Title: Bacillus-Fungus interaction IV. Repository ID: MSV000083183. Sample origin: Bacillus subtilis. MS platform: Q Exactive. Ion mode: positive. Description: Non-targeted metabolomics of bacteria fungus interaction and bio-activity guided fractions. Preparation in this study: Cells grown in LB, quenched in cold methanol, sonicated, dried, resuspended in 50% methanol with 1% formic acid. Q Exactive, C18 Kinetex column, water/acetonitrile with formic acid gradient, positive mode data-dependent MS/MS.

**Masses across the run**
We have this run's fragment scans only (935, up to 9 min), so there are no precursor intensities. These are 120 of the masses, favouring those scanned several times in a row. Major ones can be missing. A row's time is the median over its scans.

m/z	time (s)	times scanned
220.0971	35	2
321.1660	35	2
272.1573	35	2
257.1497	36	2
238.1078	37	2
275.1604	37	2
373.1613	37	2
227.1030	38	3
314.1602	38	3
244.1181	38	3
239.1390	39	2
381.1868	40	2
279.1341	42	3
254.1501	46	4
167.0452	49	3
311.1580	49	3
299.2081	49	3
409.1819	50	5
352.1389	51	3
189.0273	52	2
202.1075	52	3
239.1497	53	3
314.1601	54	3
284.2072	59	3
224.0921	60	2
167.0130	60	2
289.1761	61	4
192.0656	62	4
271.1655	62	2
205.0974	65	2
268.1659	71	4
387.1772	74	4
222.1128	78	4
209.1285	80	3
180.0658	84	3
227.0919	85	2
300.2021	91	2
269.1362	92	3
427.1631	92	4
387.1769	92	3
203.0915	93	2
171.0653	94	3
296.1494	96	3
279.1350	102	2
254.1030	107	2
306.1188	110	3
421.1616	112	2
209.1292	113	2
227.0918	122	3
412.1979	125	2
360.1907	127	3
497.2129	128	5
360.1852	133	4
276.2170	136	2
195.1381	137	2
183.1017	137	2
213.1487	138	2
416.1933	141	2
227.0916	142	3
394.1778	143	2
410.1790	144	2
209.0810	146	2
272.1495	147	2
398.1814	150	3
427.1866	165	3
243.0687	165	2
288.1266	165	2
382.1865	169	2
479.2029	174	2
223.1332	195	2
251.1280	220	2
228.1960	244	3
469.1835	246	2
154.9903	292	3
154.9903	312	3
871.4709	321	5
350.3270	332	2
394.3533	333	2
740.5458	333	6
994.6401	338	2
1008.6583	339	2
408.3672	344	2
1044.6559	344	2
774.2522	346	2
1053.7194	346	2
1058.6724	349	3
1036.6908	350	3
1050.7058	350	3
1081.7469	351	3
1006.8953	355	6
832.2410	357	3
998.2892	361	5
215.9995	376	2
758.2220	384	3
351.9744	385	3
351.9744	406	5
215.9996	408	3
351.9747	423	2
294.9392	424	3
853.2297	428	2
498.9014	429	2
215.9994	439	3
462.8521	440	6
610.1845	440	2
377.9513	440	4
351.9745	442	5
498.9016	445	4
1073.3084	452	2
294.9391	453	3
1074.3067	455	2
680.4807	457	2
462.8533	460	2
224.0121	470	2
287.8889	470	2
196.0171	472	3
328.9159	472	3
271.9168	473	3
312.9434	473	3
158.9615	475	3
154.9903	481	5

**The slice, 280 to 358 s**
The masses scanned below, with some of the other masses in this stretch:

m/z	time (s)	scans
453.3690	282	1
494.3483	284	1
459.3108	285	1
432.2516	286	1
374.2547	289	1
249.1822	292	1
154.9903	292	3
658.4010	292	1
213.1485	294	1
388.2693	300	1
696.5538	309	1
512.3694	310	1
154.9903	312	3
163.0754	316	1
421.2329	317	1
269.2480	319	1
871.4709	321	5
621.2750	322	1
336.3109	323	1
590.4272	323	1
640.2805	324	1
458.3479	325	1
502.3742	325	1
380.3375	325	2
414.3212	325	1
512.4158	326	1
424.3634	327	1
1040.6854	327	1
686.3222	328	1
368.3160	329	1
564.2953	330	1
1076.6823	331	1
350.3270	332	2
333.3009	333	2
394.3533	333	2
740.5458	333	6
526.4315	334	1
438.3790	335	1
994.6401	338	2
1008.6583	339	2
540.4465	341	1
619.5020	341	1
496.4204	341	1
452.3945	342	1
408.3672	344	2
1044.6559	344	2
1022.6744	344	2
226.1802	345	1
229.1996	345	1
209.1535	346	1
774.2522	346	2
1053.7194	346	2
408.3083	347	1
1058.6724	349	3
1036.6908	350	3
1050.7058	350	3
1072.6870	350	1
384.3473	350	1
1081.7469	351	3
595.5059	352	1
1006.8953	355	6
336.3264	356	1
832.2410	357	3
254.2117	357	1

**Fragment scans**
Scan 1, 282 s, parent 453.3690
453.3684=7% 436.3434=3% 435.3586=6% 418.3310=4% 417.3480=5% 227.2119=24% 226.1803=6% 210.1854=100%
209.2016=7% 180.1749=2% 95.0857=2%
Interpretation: Ion formula probably C26H49N2O4+. Estimated probability 0.85.
Assigned peaks: m/z 209.2016 C13H25N2+ | m/z 210.1854 C13H24NO+ | m/z 226.1803 C13H24NO2+ | m/z 227.2119 C13H27N2O+ | m/z 417.3480 C26H45N2O2+ (loss of 2 H2O) | m/z 418.3310 C26H44NO3+ (loss of H2O + NH3) | m/z 435.3586 C26H47N2O3+ (loss of H2O) | m/z 453.3684 C26H49N2O4+ precursor

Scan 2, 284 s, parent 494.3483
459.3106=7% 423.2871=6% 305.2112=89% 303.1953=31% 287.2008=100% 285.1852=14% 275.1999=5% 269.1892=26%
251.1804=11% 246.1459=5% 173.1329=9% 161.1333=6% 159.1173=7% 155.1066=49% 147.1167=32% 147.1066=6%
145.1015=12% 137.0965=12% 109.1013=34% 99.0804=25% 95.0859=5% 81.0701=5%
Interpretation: C28H48NO6+; most likely C28H44O6 as [M+NH4]+. No structure assigned. Estimated probability 0.98. Class: Steroids and steroid derivatives.
Assigned peaks: m/z 81.0701 C6H9+ | m/z 95.0859 C7H11+ | m/z 99.0804 C6H11O+ | m/z 109.1013 C8H13+ | m/z 137.0965 C9H13O+ | m/z 145.1015 C11H13+ | m/z 147.1167 C11H15+ | m/z 155.1066 C9H15O2+ | m/z 159.1173 C12H15+ | m/z 161.1333 C12H17+ | m/z 173.1329 C13H17+ | m/z 251.1804 C19H23+ | m/z 269.1892 C19H25O+ | m/z 275.1999 C18H27O2+ | m/z 287.2008 C19H27O2+ | m/z 303.1953 C19H27O3+ | m/z 305.2112 C19H29O3+ | m/z 459.3106 C28H43O5+ (loss of H2O + NH3)

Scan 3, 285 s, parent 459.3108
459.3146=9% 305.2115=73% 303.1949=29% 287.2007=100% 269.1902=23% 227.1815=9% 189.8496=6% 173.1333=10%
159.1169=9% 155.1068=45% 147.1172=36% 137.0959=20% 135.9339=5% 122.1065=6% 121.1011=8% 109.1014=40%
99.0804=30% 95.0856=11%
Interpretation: Appears at about the same time as scan 2, and together they fit one molecule, C28H44O6, as [M+NH4]+ there and [M+H-H2O]+ here. The ion is then C28H43O5+.
Assigned peaks: m/z 95.0856 C7H11+ | m/z 99.0804 C6H11O+ | m/z 109.1014 C8H13+ | m/z 121.1011 C9H13+ | m/z 137.0959 C9H13O+ | m/z 147.1172 C11H15+ | m/z 155.1068 C9H15O2+ | m/z 159.1169 C12H15+ | m/z 173.1333 C13H17+ | m/z 269.1902 C19H25O+ | m/z 287.2007 C19H27O2+ | m/z 303.1949 C19H27O3+ | m/z 305.2115 C19H29O3+ | m/z 459.3146 C28H43O5+ precursor

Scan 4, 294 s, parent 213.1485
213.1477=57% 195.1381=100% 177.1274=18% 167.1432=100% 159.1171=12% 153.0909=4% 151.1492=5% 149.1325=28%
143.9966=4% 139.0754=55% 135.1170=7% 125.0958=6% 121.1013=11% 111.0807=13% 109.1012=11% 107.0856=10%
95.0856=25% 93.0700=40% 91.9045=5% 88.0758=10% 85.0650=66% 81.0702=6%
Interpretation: C12H21O3+; most likely C12H20O3 as [M+H]+. No structure assigned. Estimated probability 0.98.
Assigned peaks: m/z 81.0702 C6H9+ | m/z 85.0650 C5H9O+ | m/z 93.0700 C7H9+ | m/z 95.0856 C7H11+ | m/z 107.0856 C8H11+ | m/z 109.1012 C8H13+ | m/z 111.0807 C7H11O+ | m/z 121.1013 C9H13+ (loss of C3H8O3) | m/z 125.0958 C8H13O+ (loss of C4H8O2) | m/z 135.1170 C10H15+ (loss of C2H6O3) | m/z 139.0754 C8H11O2+ (loss of C4H10O) | m/z 149.1325 C11H17+ (loss of CH2O2 + H2O) | m/z 151.1492 C11H19+ (loss of CH2O3) | m/z 153.0909 C9H13O2+ (loss of C3H8O) | m/z 159.1171 C12H15+ (loss of 3 H2O) | m/z 167.1432 C11H19O+ (loss of CH2O2) | m/z 177.1274 C12H17O+ (loss of 2 H2O) | m/z 195.1381 C12H19O2+ (loss of H2O) | m/z 213.1477 C12H21O3+ precursor

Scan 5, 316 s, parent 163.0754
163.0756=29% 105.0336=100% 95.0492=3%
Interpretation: C10H11O2+; most likely C10H10O2 as [M+H]+. No structure assigned. Estimated probability 0.96.
Possible structures for C10H10O2 [M+H]+ (probability): Allyl benzoate, C=CCOC(=O)c1ccccc1: 37% | Benzoylacetone, CC(=O)CC(=O)c1ccccc1: 19% | 1-(7-methoxycyclohepta-1,3,4,6-tetraen-1-yl)ethanone, COC1=CC=C=CC=C1C(C)=O: 15% | none of these: 29%
Assigned peaks: m/z 105.0336 C7H5O+ (loss of C3H6O) | m/z 163.0756 C10H11O2+ precursor

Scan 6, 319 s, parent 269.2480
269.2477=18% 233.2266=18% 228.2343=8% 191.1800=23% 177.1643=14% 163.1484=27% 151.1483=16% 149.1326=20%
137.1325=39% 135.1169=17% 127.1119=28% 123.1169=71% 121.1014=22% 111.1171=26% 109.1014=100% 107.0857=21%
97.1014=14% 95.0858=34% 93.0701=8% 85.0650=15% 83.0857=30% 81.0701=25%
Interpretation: C17H33O2+; most likely C17H32O2 as [M+H]+. No structure assigned. Estimated probability 0.83.
Assigned peaks: m/z 81.0701 C6H9+ | m/z 83.0857 C6H11+ | m/z 85.0650 C5H9O+ | m/z 93.0701 C7H9+ | m/z 95.0858 C7H11+ | m/z 97.1014 C7H13+ | m/z 107.0857 C8H11+ | m/z 109.1014 C8H13+ | m/z 111.1171 C8H15+ | m/z 121.1014 C9H13+ | m/z 123.1169 C9H15+ | m/z 127.1119 C8H15O+ | m/z 135.1169 C10H15+ | m/z 137.1325 C10H17+ | m/z 151.1483 C11H19+ | m/z 191.1800 C14H23+ | m/z 233.2266 C17H29+ (loss of 2 H2O) | m/z 269.2477 C17H33O2+ precursor

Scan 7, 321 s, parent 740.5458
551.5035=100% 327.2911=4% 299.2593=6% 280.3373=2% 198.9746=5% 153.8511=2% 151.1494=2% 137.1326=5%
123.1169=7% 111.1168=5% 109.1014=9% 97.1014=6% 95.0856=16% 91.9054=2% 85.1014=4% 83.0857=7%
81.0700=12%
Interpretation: Fragments are those of a phosphatidylglycerol (or its isomer BMP). Mass fits PG 32:0, C38H75O10P, as [M+NH4]+. Sum composition; the individual chains are not resolved.
Assigned peaks: m/z 81.0700 C6H9+ | m/z 83.0857 C6H11+ | m/z 95.0856 C7H11+ | m/z 97.1014 C7H13+ | m/z 109.1014 C8H13+ | m/z 111.1168 C8H15+ | m/z 123.1169 C9H15+ | m/z 137.1326 C10H17+ | m/z 299.2593 C18H35O3+ | m/z 551.5035 C35H67O4+

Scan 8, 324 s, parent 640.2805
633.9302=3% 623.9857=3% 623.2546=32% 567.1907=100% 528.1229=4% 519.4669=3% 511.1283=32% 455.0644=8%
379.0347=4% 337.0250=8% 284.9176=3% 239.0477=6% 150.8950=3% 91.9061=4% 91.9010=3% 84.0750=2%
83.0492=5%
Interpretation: Ion formula probably C32H42N5O7S+. Estimated probability 0.54.
Assigned peaks: m/z 83.0492 C5H7O+ | m/z 379.0347 C14H11N4O7S+ | m/z 455.0644 C20H15N4O7S+ | m/z 511.1283 C24H23N4O7S+ | m/z 567.1907 C28H31N4O7S+ (loss of C4H11N) | m/z 623.2546 C32H39N4O7S+ (loss of NH3)

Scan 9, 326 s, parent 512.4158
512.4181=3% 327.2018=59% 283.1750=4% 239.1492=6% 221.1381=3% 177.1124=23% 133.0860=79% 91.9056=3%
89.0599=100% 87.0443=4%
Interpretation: C26H58NO8+; most likely C26H54O8 as [M+NH4]+. No structure assigned. Estimated probability 0.96. Class: Organooxygen compounds.
Assigned peaks: m/z 87.0443 C4H7O2+ | m/z 89.0599 C4H9O2+ | m/z 133.0860 C6H13O3+ | m/z 177.1124 C8H17O4+ | m/z 239.1492 C10H23O6+ | m/z 283.1750 C12H27O7+ | m/z 327.2018 C14H31O8+ | m/z 512.4181 C26H58NO8+ precursor

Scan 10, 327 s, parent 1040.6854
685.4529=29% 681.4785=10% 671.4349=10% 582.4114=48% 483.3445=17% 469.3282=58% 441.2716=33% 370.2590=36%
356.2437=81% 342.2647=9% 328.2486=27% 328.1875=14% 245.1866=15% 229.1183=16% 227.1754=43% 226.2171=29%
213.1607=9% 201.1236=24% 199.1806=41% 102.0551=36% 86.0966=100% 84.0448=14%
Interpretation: The ion is C52H94N7O14+. Estimated probability 0.99. Class: Carboxylic acids and derivatives.
Assigned peaks: m/z 84.0448 C4H6NO+ | m/z 86.0966 C5H12N+ | m/z 102.0551 C4H8NO2+ | m/z 199.1806 C11H23N2O+ | m/z 201.1236 C9H17N2O3+ | m/z 213.1607 C11H21N2O2+ | m/z 226.2171 C14H28NO+ | m/z 227.1754 C12H23N2O2+ | m/z 229.1183 C10H17N2O4+ | m/z 245.1866 C12H25N2O3+

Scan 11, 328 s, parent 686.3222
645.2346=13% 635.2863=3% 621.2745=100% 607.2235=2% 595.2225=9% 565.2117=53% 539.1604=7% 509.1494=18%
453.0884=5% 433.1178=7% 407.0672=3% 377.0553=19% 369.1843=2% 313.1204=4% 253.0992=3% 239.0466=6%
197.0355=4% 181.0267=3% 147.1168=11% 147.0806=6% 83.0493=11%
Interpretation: Level 4: C35H40FN9O5 | [M+H]+.
Assigned peaks: m/z 83.0493 C5H7O+ | m/z 147.0806 C10H11O+ | m/z 147.1168 C11H15+ | m/z 239.0466 C10H8FN2O4+ | m/z 453.0884 C26H14FN2O5+ | m/z 621.2745 C34H34FN8O3+

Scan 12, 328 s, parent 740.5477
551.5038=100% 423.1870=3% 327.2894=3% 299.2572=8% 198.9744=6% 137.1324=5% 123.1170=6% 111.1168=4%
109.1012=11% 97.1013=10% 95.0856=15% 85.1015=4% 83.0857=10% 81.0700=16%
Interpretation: phosphatidylglycerol (or its isomer BMP); PG 32:0; C38H75O10P; [M+NH4]+.
Assigned peaks: m/z 81.0700 C6H9+ | m/z 83.0857 C6H11+ | m/z 95.0856 C7H11+ | m/z 97.1013 C7H13+ | m/z 109.1012 C8H13+ | m/z 111.1168 C8H15+ | m/z 123.1170 C9H15+ | m/z 137.1324 C10H17+ | m/z 299.2572 C18H35O3+ | m/z 551.5038 C35H67O4+

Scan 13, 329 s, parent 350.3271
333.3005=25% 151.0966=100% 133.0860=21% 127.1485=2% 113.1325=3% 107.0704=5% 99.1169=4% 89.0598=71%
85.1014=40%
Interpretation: Tentatively 2-[2-(2-tridecoxyethoxy)ethoxy]ethanol, CCCCCCCCCCCCCOCCOCCOCCO or a related isomer (C19H40O4, [M+NH4]+). Estimated probability 0.57. Class: Organooxygen compounds.
Assigned peaks: m/z 85.1014 C6H13+ | m/z 107.0704 C4H11O3+ | m/z 151.0966 C6H15O4+ | m/z 333.3005 C19H41O4+ (loss of NH3)

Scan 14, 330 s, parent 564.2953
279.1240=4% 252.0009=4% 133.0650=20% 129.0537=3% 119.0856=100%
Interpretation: Ion formula probably C33H42NO7+. Estimated probability 0.60.
Assigned peaks: m/z 119.0856 C9H11+ | m/z 133.0650 C9H9O+ | m/z 279.1240 C15H19O5+

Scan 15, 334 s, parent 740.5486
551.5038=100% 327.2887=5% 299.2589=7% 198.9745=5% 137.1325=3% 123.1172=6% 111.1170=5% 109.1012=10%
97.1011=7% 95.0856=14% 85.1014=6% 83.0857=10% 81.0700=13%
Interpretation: C38H79NO10P+; most likely C38H75O10P as [M+NH4]+. No structure assigned. Estimated probability 0.95. Class: Glycerophospholipids.
Assigned peaks: m/z 81.0700 C6H9+ | m/z 83.0857 C6H11+ | m/z 85.1014 C6H13+ | m/z 95.0856 C7H11+ | m/z 97.1011 C7H13+ | m/z 109.1012 C8H13+ | m/z 111.1170 C8H15+ | m/z 123.1172 C9H15+ | m/z 299.2589 C18H35O3+ | m/z 327.2887 C20H39O3+ | m/z 551.5038 C35H67O4+

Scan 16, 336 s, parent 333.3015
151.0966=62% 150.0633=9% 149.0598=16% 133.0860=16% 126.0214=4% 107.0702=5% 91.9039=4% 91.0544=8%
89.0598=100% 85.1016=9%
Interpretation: Elutes with scan 13, and together they fit one molecule, C19H40O4, as [M+NH4]+ there and [M+H]+ here. The ion is then C19H41O4+.
Possible structures for C19H40O4 [M+H]+ (probability): 2-[2-(2-tridecoxyethoxy)ethoxy]ethanol, CCCCCCCCCCCCCOCCOCCOCCO: 51% | none of these: 49%
Assigned peaks: m/z 85.1016 C6H13+ | m/z 91.0544 C7H7+ | m/z 107.0702 C4H11O3+ | m/z 151.0966 C6H15O4+

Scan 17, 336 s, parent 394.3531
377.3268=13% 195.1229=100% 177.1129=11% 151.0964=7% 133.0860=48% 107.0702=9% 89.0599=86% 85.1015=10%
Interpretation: C21H48NO5+; most likely C21H44O5 as [M+NH4]+. No structure assigned. Estimated probability 0.98. Class: Organooxygen compounds.
Possible structures for C21H44O5 [M+NH4]+ (probability): 2-[2-[2-(2-tridecoxyethoxy)ethoxy]ethoxy]ethanol, CCCCCCCCCCCCCOCCOCCOCCOCCO: 13% | 2-[2-[2-(2-tridecan-7-yloxyethoxy)ethoxy]ethoxy]ethanol, CCCCCCC(CCCCCC)OCCOCCOCCOCCO: 6% | CCCCCCCCCCCC(C)OCCOCCOCCOCCO (in silico): 4% | none of these: 77%
Assigned peaks: m/z 85.1015 C6H13+ | m/z 107.0702 C4H11O3+ | m/z 151.0964 C6H15O4+ | m/z 195.1229 C8H19O5+ | m/z 377.3268 C21H45O5+ (loss of NH3)

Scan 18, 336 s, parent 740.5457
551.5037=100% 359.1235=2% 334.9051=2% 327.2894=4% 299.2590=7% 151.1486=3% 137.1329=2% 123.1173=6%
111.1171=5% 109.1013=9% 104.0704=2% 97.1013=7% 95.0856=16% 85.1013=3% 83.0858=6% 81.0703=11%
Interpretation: PG 32:0, C38H75O10P, [M+NH4]+; phosphatidylglycerol (or its isomer BMP) by its class-specific fragments. Only the total of carbons and double bonds is known.
Assigned peaks: m/z 81.0703 C6H9+ | m/z 83.0858 C6H11+ | m/z 95.0856 C7H11+ | m/z 97.1013 C7H13+ | m/z 109.1013 C8H13+ | m/z 111.1171 C8H15+ | m/z 123.1173 C9H15+ | m/z 299.2590 C18H35O3+ | m/z 551.5037 C35H67O4+

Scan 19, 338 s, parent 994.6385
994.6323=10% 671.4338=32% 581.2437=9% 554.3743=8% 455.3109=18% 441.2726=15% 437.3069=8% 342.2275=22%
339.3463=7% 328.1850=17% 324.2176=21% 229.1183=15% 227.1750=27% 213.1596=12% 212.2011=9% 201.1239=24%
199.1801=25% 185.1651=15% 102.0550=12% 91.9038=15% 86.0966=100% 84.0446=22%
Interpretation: C50H88N7O13+; most likely C50H87N7O13 as [M+H]+. No structure assigned. Estimated probability 0.95. Class: Peptidomimetics.
Possible structures for C50H87N7O13 [M+H]+ (probability): CC(C)CCCCCCCC1CC(=O)NC(CCC(=O)O)C(=O)NC(CC(C)C)C(=O)NC(CC(C)C)C(=O)NC(C(C)C)C(=O)NC(CC(=O)O)C(=O)NC(CC(C)C)C(=O)NC(C(C)C)C(=O)O1: 46% | CCC(C)CCCCCCC1CC(=O)NC(CCC(=O)O)C(=O)NC(CC(C)C)C(=O)NC(CC(C)C)C(=O)NC(C(C)C)C(=O)NC(CC(=O)O)C(=O)NC(CC(C)C)C(=O)NC(C(C)C)C(=O)O1: 12% | Lipopeptide NO, CC(C)CCCCCCC1CC(=O)NC(CCC(=O)O)C(=O)NC(CC(C)C)C(=O)NC(CC(C)C)C(=O)NC(C(C)C)C(=O)NC(CC(=O)O)C(=O)NC(CC(C)C)C(=O)NC(CC(C)C)C(=O)O1: 5% | none of these: 37%
Assigned peaks: m/z 84.0446 C4H6NO+ | m/z 86.0966 C5H12N+ | m/z 102.0550 C4H8NO2+ | m/z 185.1651 C10H21N2O+ | m/z 199.1801 C11H23N2O+ | m/z 201.1239 C9H17N2O3+ | m/z 212.2011 C13H26NO+ | m/z 213.1596 C11H21N2O2+ | m/z 227.1750 C12H23N2O2+ | m/z 229.1183 C10H17N2O4+ | m/z 342.2275 C18H32NO5+ | m/z 455.3109 C24H43N2O6+ | m/z 554.3743 C24H52N5O9+

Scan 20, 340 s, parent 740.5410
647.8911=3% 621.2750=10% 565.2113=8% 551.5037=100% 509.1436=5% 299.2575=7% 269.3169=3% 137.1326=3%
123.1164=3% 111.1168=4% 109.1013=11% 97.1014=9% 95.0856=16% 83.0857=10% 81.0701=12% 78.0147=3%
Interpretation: PG 32:0, C38H75O10P, [M+NH4]+; phosphatidylglycerol (or its isomer BMP) by its class-specific fragments.
Assigned peaks: m/z 81.0701 C6H9+ | m/z 83.0857 C6H11+ | m/z 95.0856 C7H11+ | m/z 97.1014 C7H13+ | m/z 109.1013 C8H13+ | m/z 111.1168 C8H15+ | m/z 299.2575 C18H35O3+ | m/z 551.5037 C35H67O4+

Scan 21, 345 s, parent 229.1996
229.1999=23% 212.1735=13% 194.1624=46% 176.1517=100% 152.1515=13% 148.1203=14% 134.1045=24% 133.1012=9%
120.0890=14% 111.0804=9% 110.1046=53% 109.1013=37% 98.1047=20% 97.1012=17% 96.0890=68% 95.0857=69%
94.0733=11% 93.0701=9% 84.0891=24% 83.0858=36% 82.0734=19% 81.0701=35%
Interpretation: The ion is C13H26NO2+. The selected precursor is its M+1 isotope peak.

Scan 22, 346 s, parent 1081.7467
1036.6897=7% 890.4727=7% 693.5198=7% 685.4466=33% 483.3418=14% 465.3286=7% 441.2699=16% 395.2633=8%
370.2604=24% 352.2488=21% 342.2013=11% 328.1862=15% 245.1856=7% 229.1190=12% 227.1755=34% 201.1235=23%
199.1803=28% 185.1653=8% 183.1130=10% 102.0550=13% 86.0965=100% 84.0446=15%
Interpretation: C55H101N8O13+; most likely C55H97N7O13 as [M+NH4]+. No structure assigned. Estimated probability 0.94.
Assigned peaks: m/z 84.0446 C4H6NO+ | m/z 86.0965 C5H12N+ | m/z 102.0550 C4H8NO2+ | m/z 183.1130 C9H15N2O2+ | m/z 185.1653 C10H21N2O+ | m/z 199.1803 C11H23N2O+ | m/z 201.1235 C9H17N2O3+ | m/z 227.1755 C12H23N2O2+ | m/z 245.1856 C12H25N2O3+ | m/z 328.1862 C15H26N3O5+ | m/z 395.2633 C19H39O8+ | m/z 693.5198 C43H69N2O5+ | m/z 1036.6897 C53H94N7O13+ (loss of C2H7N)

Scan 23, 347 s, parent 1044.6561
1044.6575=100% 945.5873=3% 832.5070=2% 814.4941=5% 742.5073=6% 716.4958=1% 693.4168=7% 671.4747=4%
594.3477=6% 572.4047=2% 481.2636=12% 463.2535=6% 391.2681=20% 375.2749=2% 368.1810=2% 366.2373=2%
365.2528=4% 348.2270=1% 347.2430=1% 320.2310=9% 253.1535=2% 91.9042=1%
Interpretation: C52H91N7NaO13+; most likely C52H91N7O13 as [M+Na]+. No structure assigned. Estimated probability 0.99. Class: Peptidomimetics.
Assigned peaks: m/z 320.2310 C16H31N3NaO2+ | m/z 945.5873 C47H82N6NaO12+ (loss of C5H9NO) | m/z 1044.6575 C52H91N7NaO13+ precursor

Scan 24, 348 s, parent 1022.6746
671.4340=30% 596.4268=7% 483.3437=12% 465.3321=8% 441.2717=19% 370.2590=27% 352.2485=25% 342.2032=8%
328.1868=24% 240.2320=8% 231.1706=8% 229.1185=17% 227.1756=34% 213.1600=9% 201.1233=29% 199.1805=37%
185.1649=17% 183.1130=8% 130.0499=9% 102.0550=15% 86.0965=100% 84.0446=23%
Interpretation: Appears at about the same time as scan 23, and the two masses fit one molecule, C52H91N7O13, as [M+Na]+ there and [M+H]+ here. So this ion is probably C52H92N7O13+.
Possible structures for C52H91N7O13 [M+H]+ (probability): CC(C)CCCCCCCCCC1CC(=O)NC(CCC(=O)O)C(=O)NC(CC(C)C)C(=O)NC(CC(C)C)C(=O)NC(C(C)C)C(=O)NC(CC(=O)O)C(=O)NC(CC(C)C)C(=O)NC(C(C)C)C(=O)O1: 44% | CCC(C)CCCCCCCCC1CC(=O)NC(CCC(=O)O)C(=O)NC(CC(C)C)C(=O)NC(CC(C)C)C(=O)NC(C(C)C)C(=O)NC(CC(=O)O)C(=O)NC(CC(C)C)C(=O)NC(C(C)C)C(=O)O1: 12% | CCCCCCCCCCCCCC1OC(=O)C(CC(C)C)NC(=O)C(CC(C)C)NC(=O)C(CC(=O)O)NC(=O)C(C(C)C)NC(=O)C(CC(C)C)NC(=O)C(C(C)C)NC(=O)C(CCC(=O)O)NC1=O: 4% | none of these: 40%
Assigned peaks: m/z 84.0446 C4H6NO+ | m/z 86.0965 C5H12N+ | m/z 102.0550 C4H8NO2+ | m/z 130.0499 C5H8NO3+ | m/z 183.1130 C9H15N2O2+ | m/z 185.1649 C10H21N2O+ | m/z 199.1805 C11H23N2O+ | m/z 201.1233 C9H17N2O3+ | m/z 213.1600 C11H21N2O2+ | m/z 227.1756 C12H23N2O2+ | m/z 229.1185 C10H17N2O4+ | m/z 231.1706 C11H23N2O3+ | m/z 240.2320 C15H30NO+ | m/z 328.1868 C15H26N3O5+ | m/z 441.2717 C21H37N4O6+

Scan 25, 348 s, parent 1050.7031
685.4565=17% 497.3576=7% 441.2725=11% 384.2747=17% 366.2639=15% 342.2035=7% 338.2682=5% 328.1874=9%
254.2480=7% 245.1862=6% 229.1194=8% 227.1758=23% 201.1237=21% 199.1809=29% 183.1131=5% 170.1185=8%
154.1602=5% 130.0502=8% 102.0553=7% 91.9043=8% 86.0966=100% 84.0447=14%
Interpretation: C54H96N7O13+; most likely C54H95N7O13 as [M+H]+. No structure assigned. Estimated probability 0.88.
Possible structures for C54H95N7O13 [M+H]+ (probability): CC(C)CCCCCCCCCC1CC(=O)NC(CCC(=O)O)C(=O)NC(CC(C)C)C(=O)NC(CC(C)C)C(=O)NC(CC(C)C)C(=O)NC(CC(=O)O)C(=O)NC(CC(C)C)C(=O)NC(CC(C)C)C(=O)O1 (in silico): 19% | [Ile4,7]Surfactin, CCCCCCCCCCCCC1CC(=O)NC(CCC(=O)O)C(=O)NC(CC(C)C)C(=O)NC(CC(C)C)C(=O)NC(C(C)CC)C(=O)NC(CC(=O)O)C(=O)NC(CC(C)C)C(=O)NC(C(C)CC)C(=O)O1: 3% | none of these: 78%
Assigned peaks: m/z 84.0447 C4H6NO+ | m/z 86.0966 C5H12N+ | m/z 102.0553 C4H8NO2+ | m/z 130.0502 C5H8NO3+ | m/z 170.1185 C9H16NO2+ | m/z 183.1131 C9H15N2O2+ | m/z 199.1809 C11H23N2O+ | m/z 201.1237 C9H17N2O3+ | m/z 227.1758 C12H23N2O2+ | m/z 245.1862 C12H25N2O3+ | m/z 254.2480 C16H32NO+ | m/z 366.2639 C21H36NO4+ | m/z 685.4565 C38H61N4O7+

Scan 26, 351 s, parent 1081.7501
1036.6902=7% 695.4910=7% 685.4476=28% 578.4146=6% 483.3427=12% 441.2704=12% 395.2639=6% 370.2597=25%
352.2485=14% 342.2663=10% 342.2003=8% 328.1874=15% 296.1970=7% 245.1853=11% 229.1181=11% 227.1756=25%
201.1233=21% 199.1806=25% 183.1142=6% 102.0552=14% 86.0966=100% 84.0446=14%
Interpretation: C55H101N8O13+; most likely C55H97N7O13 as [M+NH4]+. No structure assigned. Estimated probability 0.94. Class: Peptidomimetics.
Assigned peaks: m/z 84.0446 C4H6NO+ | m/z 86.0966 C5H12N+ | m/z 102.0552 C4H8NO2+ | m/z 199.1806 C11H23N2O+ | m/z 201.1233 C9H17N2O3+ | m/z 227.1756 C12H23N2O2+ | m/z 229.1181 C10H17N2O4+ | m/z 245.1853 C12H25N2O3+ | m/z 296.1970 C15H26N3O3+ | m/z 342.2663 C20H32N5+ | m/z 395.2639 C19H39O8+ | m/z 1036.6902 C53H94N7O13+ (loss of C2H7N)

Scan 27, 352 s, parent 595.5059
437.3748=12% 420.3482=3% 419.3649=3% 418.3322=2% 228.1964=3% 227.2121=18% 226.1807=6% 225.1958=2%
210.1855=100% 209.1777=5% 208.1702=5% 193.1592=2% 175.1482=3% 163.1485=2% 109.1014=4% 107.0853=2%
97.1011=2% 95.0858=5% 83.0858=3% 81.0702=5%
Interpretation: Tentative formulas, best first: C35H67N2O5+, score 0.55. Under C35H67N2O5+: assigned product ions: 437.3748 C26H49N2O3+, 227.2121 C13H27N2O+, 226.1807 C13H24NO2+, 210.1855 C13H24NO+, 208.1702 C13H22NO+, 109.1014 C8H13+, 95.0858 C7H11+, 81.0702 C6H9+.

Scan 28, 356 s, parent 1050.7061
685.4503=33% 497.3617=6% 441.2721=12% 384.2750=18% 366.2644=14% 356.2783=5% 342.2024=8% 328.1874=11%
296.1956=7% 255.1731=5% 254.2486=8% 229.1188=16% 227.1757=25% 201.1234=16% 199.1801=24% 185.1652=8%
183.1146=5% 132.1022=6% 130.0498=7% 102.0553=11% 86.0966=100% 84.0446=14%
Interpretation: C54H96N7O13+; most likely C54H95N7O13 as [M+H]+. No structure assigned. Estimated probability 0.94.
Possible structures for C54H95N7O13 [M+H]+ (probability): Surfactin D, CC(C)CCCCCCCCCCC1CC(=O)NC(CCC(=O)O)C(=O)NC(CC(C)C)C(=O)NC(CC(C)C)C(=O)NC(C(C)C)C(=O)NC(CC(=O)O)C(=O)NC(CC(C)C)C(=O)NC(CC(C)C)C(=O)O1: 15% | CCCCCCCCCCCCCC1CC(=O)NC(CCC(=O)O)C(=O)NC(CC(C)C)C(=O)NC(CC(C)C)C(=O)NC(C(C)C)C(=O)NC(CC(=O)O)C(=O)NC(CC(C)C)C(=O)NC(CC(C)C)C(=O)O1 (in silico): 14% | CCC(C)C1NC(=O)C(CC(C)C)NC(=O)C(CC(=O)O)NC(=O)C(C(C)C)NC(=O)C(CC(C)C)NC(=O)C(CC(C)C)NC(=O)C(CCC(=O)O)NC(=O)CC(CCCCCCCCCCC(C)C)OC1=O (in silico): 4% | none of these: 67%
Assigned peaks: m/z 84.0446 C4H6NO+ | m/z 86.0966 C5H12N+ | m/z 102.0553 C4H8NO2+ | m/z 130.0498 C5H8NO3+ | m/z 132.1022 C6H14NO2+ | m/z 185.1652 C10H21N2O+ | m/z 199.1801 C11H23N2O+ | m/z 201.1234 C9H17N2O3+ | m/z 227.1757 C12H23N2O2+ | m/z 229.1188 C10H17N2O4+ | m/z 254.2486 C16H32NO+ | m/z 342.2024 C16H28N3O5+ | m/z 441.2721 C21H37N4O6+

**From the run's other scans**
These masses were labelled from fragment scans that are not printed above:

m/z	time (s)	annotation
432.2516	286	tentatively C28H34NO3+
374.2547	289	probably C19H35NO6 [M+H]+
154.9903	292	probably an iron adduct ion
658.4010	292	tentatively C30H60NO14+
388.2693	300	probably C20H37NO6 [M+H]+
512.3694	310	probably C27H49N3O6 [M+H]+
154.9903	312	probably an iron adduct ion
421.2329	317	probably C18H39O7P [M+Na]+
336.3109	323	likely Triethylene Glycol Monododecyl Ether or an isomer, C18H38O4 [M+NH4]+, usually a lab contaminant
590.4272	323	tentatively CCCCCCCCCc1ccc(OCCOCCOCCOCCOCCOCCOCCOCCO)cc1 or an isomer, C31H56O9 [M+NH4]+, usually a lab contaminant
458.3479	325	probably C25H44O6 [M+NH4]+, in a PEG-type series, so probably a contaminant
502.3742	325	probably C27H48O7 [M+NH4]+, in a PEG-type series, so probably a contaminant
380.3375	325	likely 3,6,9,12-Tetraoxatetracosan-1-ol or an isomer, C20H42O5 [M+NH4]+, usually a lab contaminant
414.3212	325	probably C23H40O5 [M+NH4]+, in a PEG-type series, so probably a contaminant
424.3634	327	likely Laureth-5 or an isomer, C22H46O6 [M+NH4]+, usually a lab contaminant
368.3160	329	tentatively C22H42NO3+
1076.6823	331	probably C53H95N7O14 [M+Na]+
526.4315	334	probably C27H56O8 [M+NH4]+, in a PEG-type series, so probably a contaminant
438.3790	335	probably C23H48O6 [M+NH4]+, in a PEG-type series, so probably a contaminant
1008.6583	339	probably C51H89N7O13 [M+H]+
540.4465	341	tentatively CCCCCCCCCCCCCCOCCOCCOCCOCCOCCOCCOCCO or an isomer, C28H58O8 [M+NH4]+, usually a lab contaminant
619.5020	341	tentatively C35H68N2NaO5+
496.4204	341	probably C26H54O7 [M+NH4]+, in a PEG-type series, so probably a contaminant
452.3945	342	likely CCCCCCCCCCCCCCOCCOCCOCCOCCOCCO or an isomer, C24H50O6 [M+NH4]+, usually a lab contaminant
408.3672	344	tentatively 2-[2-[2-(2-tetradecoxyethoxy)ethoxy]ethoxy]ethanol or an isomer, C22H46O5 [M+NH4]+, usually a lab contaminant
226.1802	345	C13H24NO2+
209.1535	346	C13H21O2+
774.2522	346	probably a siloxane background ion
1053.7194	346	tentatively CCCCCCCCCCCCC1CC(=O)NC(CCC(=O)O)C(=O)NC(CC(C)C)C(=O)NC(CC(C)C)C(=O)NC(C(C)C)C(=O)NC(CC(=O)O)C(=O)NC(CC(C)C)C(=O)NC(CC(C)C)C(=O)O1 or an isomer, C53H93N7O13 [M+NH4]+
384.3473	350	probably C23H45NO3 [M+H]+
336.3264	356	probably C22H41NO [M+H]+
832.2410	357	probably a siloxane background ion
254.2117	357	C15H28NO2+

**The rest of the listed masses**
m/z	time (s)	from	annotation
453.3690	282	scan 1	tentatively C26H49N2O4+
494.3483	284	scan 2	probably C28H44O6 [M+NH4]+
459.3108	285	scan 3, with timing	probably [M+H-H2O]+ of the molecule that gives 494.3483 (C28H44O6)
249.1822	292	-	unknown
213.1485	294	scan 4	probably C12H20O3 [M+H]+
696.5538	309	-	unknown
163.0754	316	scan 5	probably C10H10O2 [M+H]+
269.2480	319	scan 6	probably C17H32O2 [M+H]+
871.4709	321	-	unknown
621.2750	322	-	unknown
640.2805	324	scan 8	tentatively C32H42N5O7S+
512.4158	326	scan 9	probably C26H54O8 [M+NH4]+, in a PEG-type series, so probably a contaminant
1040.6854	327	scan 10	C52H94N7O14+
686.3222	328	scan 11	probably C35H40FN9O5 [M+H]+
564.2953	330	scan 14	tentatively C33H42NO7+
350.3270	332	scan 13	tentatively 2-[2-(2-tridecoxyethoxy)ethoxy]ethanol or an isomer, C19H40O4 [M+NH4]+, usually a lab contaminant
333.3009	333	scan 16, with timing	probably [M+H]+ of the molecule that gives 350.3270 (tentatively 2-[2-(2-tridecoxyethoxy)ethoxy]ethanol or an isomer), usually a lab contaminant
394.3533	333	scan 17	probably C21H44O5 [M+NH4]+, in a PEG-type series, so probably a contaminant
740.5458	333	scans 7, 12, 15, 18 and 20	PG 32:0 or its isomer BMP, C38H75O10P [M+NH4]+
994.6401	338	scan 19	probably C50H87N7O13 [M+H]+
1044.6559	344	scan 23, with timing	probably [M+Na]+ of the molecule that gives 1022.6744 (C52H91N7O13)
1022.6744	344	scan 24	probably C52H91N7O13 [M+H]+
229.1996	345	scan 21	perhaps an isotope peak of C13H26NO2+
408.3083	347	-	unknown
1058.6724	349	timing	probably [M+Na]+ of the molecule that gives 1053.7194 (C53H93N7O13)
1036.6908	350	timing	probably [M+H]+ of the molecule that gives 1053.7194 (C53H93N7O13)
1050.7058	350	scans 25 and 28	probably C54H95N7O13 [M+H]+
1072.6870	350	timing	probably [M+Na]+ of the molecule that gives 1050.7058 (C54H95N7O13)
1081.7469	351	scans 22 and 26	probably C55H97N7O13 [M+NH4]+
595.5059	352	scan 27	unknown
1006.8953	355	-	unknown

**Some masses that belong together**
- At 284 s, 2 masses probably come from one molecule, C28H44O6: 494.3483 [M+NH4]+ and 459.3108 [M+H-H2O]+.
- At 332 s, 2 masses probably come from one molecule, tentatively 2-[2-(2-tridecoxyethoxy)ethoxy]ethanol or an isomer (C19H40O4), usually a lab contaminant: 350.3270 [M+NH4]+ and 333.3009 [M+H]+.
- At 344 s, 2 masses probably come from one molecule, C52H91N7O13: 1022.6744 [M+H]+ and 1044.6559 [M+Na]+.
- At 346 s, 3 masses probably come from one molecule, tentatively CCCCCCCCCCCCC1CC(=O)NC(CCC(=O)O)C(=O)NC(CC(C)C)C(=O)NC(CC(C)C)C(=O)NC(C(C)C)C(=O)NC(CC(=O)O)C(=O)NC(CC(C)C)C(=O)NC(CC(C)C)C(=O)O1 or an isomer (C53H93N7O13): 1053.7194 [M+NH4]+, 1036.6908 [M+H]+ and 1058.6724 [M+Na]+.
- At 350 s, 2 masses probably come from one molecule, C54H95N7O13: 1050.7058 [M+H]+ and 1072.6870 [M+Na]+.